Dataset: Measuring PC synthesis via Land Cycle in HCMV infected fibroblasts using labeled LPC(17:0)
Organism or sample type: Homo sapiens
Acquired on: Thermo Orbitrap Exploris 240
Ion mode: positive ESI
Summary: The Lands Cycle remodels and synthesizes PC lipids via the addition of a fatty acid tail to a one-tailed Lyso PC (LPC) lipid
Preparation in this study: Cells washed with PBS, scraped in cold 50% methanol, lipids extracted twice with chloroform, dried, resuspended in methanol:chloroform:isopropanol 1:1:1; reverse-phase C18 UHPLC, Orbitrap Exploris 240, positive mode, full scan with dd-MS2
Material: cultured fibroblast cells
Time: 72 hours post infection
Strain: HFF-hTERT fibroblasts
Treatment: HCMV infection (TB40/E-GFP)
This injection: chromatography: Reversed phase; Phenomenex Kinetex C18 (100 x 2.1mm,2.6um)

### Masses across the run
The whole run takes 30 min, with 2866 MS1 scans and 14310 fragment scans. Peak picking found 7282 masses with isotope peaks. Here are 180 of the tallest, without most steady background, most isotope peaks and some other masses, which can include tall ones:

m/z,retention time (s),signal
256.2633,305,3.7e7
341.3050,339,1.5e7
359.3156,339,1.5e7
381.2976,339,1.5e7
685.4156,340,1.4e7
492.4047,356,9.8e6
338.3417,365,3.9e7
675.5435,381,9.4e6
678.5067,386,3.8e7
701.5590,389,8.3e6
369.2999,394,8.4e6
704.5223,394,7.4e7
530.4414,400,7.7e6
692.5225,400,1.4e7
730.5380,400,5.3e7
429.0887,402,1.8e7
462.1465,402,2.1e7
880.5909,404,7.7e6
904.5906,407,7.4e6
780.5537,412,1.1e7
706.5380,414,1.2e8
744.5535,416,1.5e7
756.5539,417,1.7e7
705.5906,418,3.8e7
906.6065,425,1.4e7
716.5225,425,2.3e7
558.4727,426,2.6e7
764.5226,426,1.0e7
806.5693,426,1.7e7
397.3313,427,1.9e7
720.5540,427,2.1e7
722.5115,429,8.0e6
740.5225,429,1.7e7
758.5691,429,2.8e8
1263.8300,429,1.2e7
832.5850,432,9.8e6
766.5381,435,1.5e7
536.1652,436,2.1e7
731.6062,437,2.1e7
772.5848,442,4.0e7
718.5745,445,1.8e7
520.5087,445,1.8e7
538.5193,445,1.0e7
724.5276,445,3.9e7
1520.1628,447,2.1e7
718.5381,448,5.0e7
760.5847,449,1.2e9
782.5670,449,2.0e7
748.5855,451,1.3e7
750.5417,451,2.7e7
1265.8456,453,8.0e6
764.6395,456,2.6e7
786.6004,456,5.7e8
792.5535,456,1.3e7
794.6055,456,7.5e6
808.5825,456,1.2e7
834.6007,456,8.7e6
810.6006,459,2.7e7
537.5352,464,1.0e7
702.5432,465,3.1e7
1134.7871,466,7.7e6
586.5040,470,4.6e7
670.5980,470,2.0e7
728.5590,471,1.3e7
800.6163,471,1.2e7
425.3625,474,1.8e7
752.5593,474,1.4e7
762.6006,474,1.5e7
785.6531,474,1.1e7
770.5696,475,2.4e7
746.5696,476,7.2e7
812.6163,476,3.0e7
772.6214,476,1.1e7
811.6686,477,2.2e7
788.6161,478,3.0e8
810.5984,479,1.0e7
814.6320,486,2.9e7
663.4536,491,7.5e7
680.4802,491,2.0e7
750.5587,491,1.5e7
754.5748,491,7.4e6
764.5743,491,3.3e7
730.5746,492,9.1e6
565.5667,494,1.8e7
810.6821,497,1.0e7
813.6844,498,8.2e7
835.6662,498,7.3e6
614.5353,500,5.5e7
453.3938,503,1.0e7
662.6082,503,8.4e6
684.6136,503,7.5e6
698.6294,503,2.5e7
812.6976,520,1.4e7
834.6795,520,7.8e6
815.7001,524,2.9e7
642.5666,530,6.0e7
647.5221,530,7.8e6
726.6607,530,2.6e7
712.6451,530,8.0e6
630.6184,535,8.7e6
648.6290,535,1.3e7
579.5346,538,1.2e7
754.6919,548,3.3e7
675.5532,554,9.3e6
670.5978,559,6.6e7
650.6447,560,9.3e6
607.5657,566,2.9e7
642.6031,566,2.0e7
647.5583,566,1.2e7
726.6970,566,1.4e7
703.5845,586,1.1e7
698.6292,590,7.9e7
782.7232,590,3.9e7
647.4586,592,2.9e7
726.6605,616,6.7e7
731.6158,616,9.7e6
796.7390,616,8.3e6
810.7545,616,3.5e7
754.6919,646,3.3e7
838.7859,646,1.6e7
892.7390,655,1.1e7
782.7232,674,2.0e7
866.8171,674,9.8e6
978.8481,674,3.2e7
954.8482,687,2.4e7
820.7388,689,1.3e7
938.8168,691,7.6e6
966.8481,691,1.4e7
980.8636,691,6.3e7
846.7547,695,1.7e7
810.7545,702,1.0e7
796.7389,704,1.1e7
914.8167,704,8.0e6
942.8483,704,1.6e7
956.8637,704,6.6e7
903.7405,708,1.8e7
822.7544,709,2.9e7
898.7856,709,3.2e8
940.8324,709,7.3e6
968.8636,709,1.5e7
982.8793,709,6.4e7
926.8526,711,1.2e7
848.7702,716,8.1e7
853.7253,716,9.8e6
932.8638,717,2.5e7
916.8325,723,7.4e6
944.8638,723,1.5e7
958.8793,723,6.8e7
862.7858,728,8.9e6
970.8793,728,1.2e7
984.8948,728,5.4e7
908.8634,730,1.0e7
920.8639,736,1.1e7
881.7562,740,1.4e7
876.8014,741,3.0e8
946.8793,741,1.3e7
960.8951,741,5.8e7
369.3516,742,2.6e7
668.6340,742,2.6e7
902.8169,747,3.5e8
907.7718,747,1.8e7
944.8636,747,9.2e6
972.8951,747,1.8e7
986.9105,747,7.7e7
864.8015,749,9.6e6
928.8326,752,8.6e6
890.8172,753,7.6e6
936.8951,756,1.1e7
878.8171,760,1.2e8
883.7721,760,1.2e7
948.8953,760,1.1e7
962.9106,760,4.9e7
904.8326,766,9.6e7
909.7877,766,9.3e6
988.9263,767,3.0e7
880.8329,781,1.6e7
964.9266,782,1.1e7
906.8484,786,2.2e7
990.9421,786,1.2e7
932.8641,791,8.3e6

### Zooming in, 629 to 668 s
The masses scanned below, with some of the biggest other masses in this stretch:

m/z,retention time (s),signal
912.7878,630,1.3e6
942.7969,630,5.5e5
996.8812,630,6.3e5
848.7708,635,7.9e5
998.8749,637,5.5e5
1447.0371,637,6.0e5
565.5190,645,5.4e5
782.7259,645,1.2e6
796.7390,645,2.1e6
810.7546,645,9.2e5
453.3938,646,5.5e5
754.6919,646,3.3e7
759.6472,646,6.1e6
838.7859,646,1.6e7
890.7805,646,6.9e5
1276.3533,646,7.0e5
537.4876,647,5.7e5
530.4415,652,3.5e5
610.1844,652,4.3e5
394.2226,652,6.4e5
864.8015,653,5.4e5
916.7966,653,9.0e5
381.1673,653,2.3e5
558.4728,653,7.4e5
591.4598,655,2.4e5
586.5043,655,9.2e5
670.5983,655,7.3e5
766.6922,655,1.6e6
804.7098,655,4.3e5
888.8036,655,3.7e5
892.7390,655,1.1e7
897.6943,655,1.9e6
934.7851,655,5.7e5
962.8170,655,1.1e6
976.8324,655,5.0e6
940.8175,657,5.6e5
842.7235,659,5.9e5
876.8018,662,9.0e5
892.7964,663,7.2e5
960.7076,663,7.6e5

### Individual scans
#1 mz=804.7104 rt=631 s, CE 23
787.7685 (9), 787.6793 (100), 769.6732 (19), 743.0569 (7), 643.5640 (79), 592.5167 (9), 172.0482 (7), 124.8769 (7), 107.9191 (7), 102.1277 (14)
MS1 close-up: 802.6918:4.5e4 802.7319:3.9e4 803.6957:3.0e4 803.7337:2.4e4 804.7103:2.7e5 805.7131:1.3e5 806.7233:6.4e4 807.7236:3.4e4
Precursor loses H2O + NH3 to 769.6732.

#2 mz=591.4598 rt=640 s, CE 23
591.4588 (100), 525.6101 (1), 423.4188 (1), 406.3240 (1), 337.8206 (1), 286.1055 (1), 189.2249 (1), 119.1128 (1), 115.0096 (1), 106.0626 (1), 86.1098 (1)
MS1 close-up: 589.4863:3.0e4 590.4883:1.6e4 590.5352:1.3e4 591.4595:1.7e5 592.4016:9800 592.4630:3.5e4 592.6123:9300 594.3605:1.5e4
Tentative composition C34H64NaO6+. A better scan would help confirm this.

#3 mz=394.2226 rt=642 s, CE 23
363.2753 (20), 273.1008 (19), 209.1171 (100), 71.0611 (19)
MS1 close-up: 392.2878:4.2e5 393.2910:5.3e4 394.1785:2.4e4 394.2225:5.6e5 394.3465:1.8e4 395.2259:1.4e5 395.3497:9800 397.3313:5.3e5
Tentative composition C21H32NO6+. Confidence 0.52.
Fragment ions: 209.1171 = C12H17O3+
Candidates for C21H28O6 [M+NH4]+, with the chance of each: Bisphenol A bis(2,3-dihydroxypropyl) ether, CC(C)(c1ccc(OCC(O)CO)cc1)c1ccc(OCC(O)CO)cc1, p=13%; not listed, p=87%

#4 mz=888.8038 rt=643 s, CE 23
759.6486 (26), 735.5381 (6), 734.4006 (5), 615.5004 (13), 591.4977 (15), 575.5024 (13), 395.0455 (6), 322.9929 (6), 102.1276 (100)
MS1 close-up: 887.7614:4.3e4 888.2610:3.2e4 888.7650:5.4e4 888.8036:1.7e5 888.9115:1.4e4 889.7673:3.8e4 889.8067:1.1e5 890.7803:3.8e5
Tentative composition C56H106NO6+. A better scan would help confirm this. Confidence 0.71.
Fragment ions: 759.6486 = C48H87O6+; 591.4977 = C37H67O5+; 575.5024 = C37H67O4+

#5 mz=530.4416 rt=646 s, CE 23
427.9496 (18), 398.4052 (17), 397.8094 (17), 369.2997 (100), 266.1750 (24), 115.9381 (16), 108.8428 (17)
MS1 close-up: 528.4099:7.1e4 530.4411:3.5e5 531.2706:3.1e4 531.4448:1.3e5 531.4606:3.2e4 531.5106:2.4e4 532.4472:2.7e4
Tentative composition C30H60NO6+. Confidence 0.57.
Fragment ions: 369.2997 = C22H41O4+; 266.1750 = C15H24NO3+

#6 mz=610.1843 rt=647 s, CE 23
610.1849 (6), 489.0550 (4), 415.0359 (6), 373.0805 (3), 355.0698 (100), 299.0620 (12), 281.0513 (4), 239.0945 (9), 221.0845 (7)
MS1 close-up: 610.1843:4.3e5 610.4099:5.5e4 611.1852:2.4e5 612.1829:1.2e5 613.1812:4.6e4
Likely siloxane background ion. Confidence 0.95.

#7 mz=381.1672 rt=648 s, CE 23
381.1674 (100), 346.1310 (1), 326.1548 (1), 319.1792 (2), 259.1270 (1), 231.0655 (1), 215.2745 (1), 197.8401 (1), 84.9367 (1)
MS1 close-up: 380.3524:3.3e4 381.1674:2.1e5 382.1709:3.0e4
Tentative composition C21H26NaO5+. Another ion of the same compound would help confirm this.

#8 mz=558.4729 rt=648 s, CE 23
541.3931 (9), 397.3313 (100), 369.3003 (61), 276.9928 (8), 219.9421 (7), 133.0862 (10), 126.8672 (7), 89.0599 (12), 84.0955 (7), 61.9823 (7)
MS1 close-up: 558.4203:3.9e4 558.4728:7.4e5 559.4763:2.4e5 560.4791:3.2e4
Tentative composition C32H64NO6+.
Fragment ions: 397.3313 = C24H45O4+; 369.3003 = C22H41O4+

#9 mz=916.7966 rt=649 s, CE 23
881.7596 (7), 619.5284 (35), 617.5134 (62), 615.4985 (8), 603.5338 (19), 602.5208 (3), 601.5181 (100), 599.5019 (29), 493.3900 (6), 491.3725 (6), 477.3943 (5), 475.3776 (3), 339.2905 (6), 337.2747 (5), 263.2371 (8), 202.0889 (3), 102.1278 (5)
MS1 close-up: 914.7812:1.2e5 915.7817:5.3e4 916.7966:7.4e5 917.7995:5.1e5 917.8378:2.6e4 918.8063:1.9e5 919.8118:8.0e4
The ion is C57H106NO7+. Confidence 0.99. Likely class: Glycerolipids.
Fragment ions: 881.7596 = C57H101O6+; 619.5284 = C39H71O5+; 617.5134 = C39H69O5+; 615.4985 = C39H67O5+; 603.5338 = C39H71O4+; 601.5181 = C39H69O4+; 599.5019 = C39H67O4+; 491.3725 = C30H51O5+; 477.3943 = C30H53O4+; 263.2371 = C18H31O+

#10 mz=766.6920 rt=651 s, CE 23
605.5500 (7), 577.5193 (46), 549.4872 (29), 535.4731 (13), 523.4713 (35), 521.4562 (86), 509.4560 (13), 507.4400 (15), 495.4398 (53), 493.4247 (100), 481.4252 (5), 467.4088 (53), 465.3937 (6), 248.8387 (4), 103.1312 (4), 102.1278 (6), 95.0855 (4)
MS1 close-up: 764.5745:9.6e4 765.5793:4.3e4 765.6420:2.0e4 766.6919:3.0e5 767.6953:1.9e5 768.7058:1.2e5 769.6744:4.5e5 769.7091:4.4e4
Level 3: TG 44:1 | C47H88O6 | [M+NH4]+.
Fragment ions: 605.5500 = C39H73O4+; 577.5193 = C37H69O4+; 549.4872 = C35H65O4+; 535.4731 = C34H63O4+; 523.4713 = C33H63O4+; 521.4562 = C33H61O4+; 509.4560 = C32H61O4+; 507.4400 = C32H59O4+; 495.4398 = C31H59O4+; 493.4247 = C31H57O4+; 481.4252 = C30H57O4+; 467.4088 = C29H55O4+; 465.3937 = C29H53O4+; 102.1278 = C6H16N+

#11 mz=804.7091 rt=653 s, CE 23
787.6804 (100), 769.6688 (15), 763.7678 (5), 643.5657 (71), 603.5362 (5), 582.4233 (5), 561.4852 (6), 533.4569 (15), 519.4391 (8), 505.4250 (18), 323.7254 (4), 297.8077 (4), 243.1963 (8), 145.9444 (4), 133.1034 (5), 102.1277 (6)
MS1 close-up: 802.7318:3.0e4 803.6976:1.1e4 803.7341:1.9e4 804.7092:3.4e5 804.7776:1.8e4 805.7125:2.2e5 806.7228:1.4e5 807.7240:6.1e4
Tentative composition C50H94NO6+.
Fragment ions: 787.6804 = C50H91O6+; 769.6688 = C50H89O5+; 643.5657 = C42H75O4+; 603.5362 = C39H71O4+; 533.4569 = C34H61O4+; 519.4391 = C33H59O4+; 505.4250 = C32H57O4+; 243.1963 = C14H27O3+

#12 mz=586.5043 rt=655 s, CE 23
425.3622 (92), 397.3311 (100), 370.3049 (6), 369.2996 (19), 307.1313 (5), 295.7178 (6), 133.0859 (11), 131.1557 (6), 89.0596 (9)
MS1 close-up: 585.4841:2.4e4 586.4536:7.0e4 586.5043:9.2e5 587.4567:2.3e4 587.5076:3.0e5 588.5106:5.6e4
C34H68NO6+; most likely C34H64O6 as [M+NH4]+. No structure assigned. Confidence 0.99. Likely class: Glycerolipids.
Fragment ions: 425.3622 = C26H49O4+; 397.3311 = C24H45O4+; 369.2996 = C22H41O4+

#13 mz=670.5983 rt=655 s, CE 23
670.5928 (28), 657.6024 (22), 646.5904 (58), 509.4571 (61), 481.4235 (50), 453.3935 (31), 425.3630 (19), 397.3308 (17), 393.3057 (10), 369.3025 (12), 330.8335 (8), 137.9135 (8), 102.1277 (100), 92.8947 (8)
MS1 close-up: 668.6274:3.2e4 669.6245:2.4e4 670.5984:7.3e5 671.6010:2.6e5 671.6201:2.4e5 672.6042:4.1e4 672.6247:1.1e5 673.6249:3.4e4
The ion is C40H80NO6+. Confidence 0.99. Likely class: Glycerolipids.
Fragment ions: 670.5928 = C40H80NO6+ precursor; 509.4571 = C32H61O4+; 481.4235 = C30H57O4+; 453.3935 = C28H53O4+; 425.3630 = C26H49O4+; 397.3308 = C24H45O4+

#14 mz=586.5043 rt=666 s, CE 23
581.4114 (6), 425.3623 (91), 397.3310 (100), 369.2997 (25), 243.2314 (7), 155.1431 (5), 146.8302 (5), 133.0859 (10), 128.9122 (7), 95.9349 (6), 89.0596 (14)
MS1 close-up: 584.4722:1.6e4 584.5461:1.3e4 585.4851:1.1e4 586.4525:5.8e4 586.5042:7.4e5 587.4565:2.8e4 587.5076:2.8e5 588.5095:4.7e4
Tentative composition C34H68NO6+.
Fragment ions: 425.3623 = C26H49O4+; 397.3310 = C24H45O4+; 369.2997 = C22H41O4+; 243.2314 = C15H31O2+; 155.1431 = C10H19O+

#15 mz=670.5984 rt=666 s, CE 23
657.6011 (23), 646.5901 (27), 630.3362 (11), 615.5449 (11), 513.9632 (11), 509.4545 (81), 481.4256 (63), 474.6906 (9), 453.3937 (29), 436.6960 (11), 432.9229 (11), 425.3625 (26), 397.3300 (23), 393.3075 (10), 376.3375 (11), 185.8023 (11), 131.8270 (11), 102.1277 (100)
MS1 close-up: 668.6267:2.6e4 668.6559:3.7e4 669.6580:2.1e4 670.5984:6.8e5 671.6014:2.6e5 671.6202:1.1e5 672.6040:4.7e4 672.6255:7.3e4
The ion is C40H80NO6+. Confidence 0.99. Likely class: Glycerolipids.
Fragment ions: 481.4256 = C30H57O4+; 453.3937 = C28H53O4+; 425.3625 = C26H49O4+; 397.3300 = C24H45O4+

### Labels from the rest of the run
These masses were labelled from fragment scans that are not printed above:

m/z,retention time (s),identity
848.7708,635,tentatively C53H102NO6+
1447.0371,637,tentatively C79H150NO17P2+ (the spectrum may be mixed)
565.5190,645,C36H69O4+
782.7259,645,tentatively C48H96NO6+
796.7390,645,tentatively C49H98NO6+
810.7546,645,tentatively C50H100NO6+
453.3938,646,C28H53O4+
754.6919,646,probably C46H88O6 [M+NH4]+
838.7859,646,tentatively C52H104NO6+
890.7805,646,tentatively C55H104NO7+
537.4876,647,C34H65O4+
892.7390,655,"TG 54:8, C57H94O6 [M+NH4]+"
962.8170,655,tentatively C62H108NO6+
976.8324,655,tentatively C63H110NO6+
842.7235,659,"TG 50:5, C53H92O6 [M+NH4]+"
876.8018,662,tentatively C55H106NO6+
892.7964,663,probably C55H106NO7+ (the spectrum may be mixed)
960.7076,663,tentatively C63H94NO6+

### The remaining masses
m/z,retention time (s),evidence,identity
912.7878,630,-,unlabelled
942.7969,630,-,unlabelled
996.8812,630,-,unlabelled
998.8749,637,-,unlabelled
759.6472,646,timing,probably [M+Na]+ of the molecule that gives 754.6919 (C46H88O6)
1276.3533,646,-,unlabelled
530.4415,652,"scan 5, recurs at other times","tentatively C30H60NO6+ (perhaps background, or a peak's tail)"
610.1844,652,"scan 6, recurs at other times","probably a siloxane background ion (perhaps background, or a peak's tail)"
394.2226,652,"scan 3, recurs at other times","tentatively C21H32NO6+ (perhaps background, or a peak's tail)"
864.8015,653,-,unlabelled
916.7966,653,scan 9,C57H106NO7+
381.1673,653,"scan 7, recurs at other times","tentatively C21H26NaO5+ (perhaps background, or a peak's tail)"
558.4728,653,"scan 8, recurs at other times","tentatively C32H64NO6+ (perhaps background, or a peak's tail)"
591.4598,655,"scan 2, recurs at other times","tentatively C34H64NaO6+ (perhaps background, or a peak's tail)"
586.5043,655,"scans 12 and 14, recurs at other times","probably C34H64O6 [M+NH4]+ (perhaps background, or a peak's tail)"
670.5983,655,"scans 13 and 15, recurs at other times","C40H80NO6+ (perhaps background, or a peak's tail)"
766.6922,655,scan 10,"TG 44:1, C47H88O6 [M+NH4]+"
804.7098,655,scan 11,tentatively C50H94NO6+
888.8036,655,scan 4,tentatively C56H106NO6+
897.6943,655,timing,probably [M+Na]+ of the molecule that gives 892.7390 (TG 54:8)
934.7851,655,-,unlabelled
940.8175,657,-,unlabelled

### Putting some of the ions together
- At 646 s, 2 masses probably come from one molecule, C46H88O6: 754.6919 [M+NH4]+ and 759.6472 [M+Na]+.
- At 655 s, 2 masses probably come from one molecule, TG 54:8 (C57H94O6): 892.7390 [M+NH4]+ and 897.6943 [M+Na]+.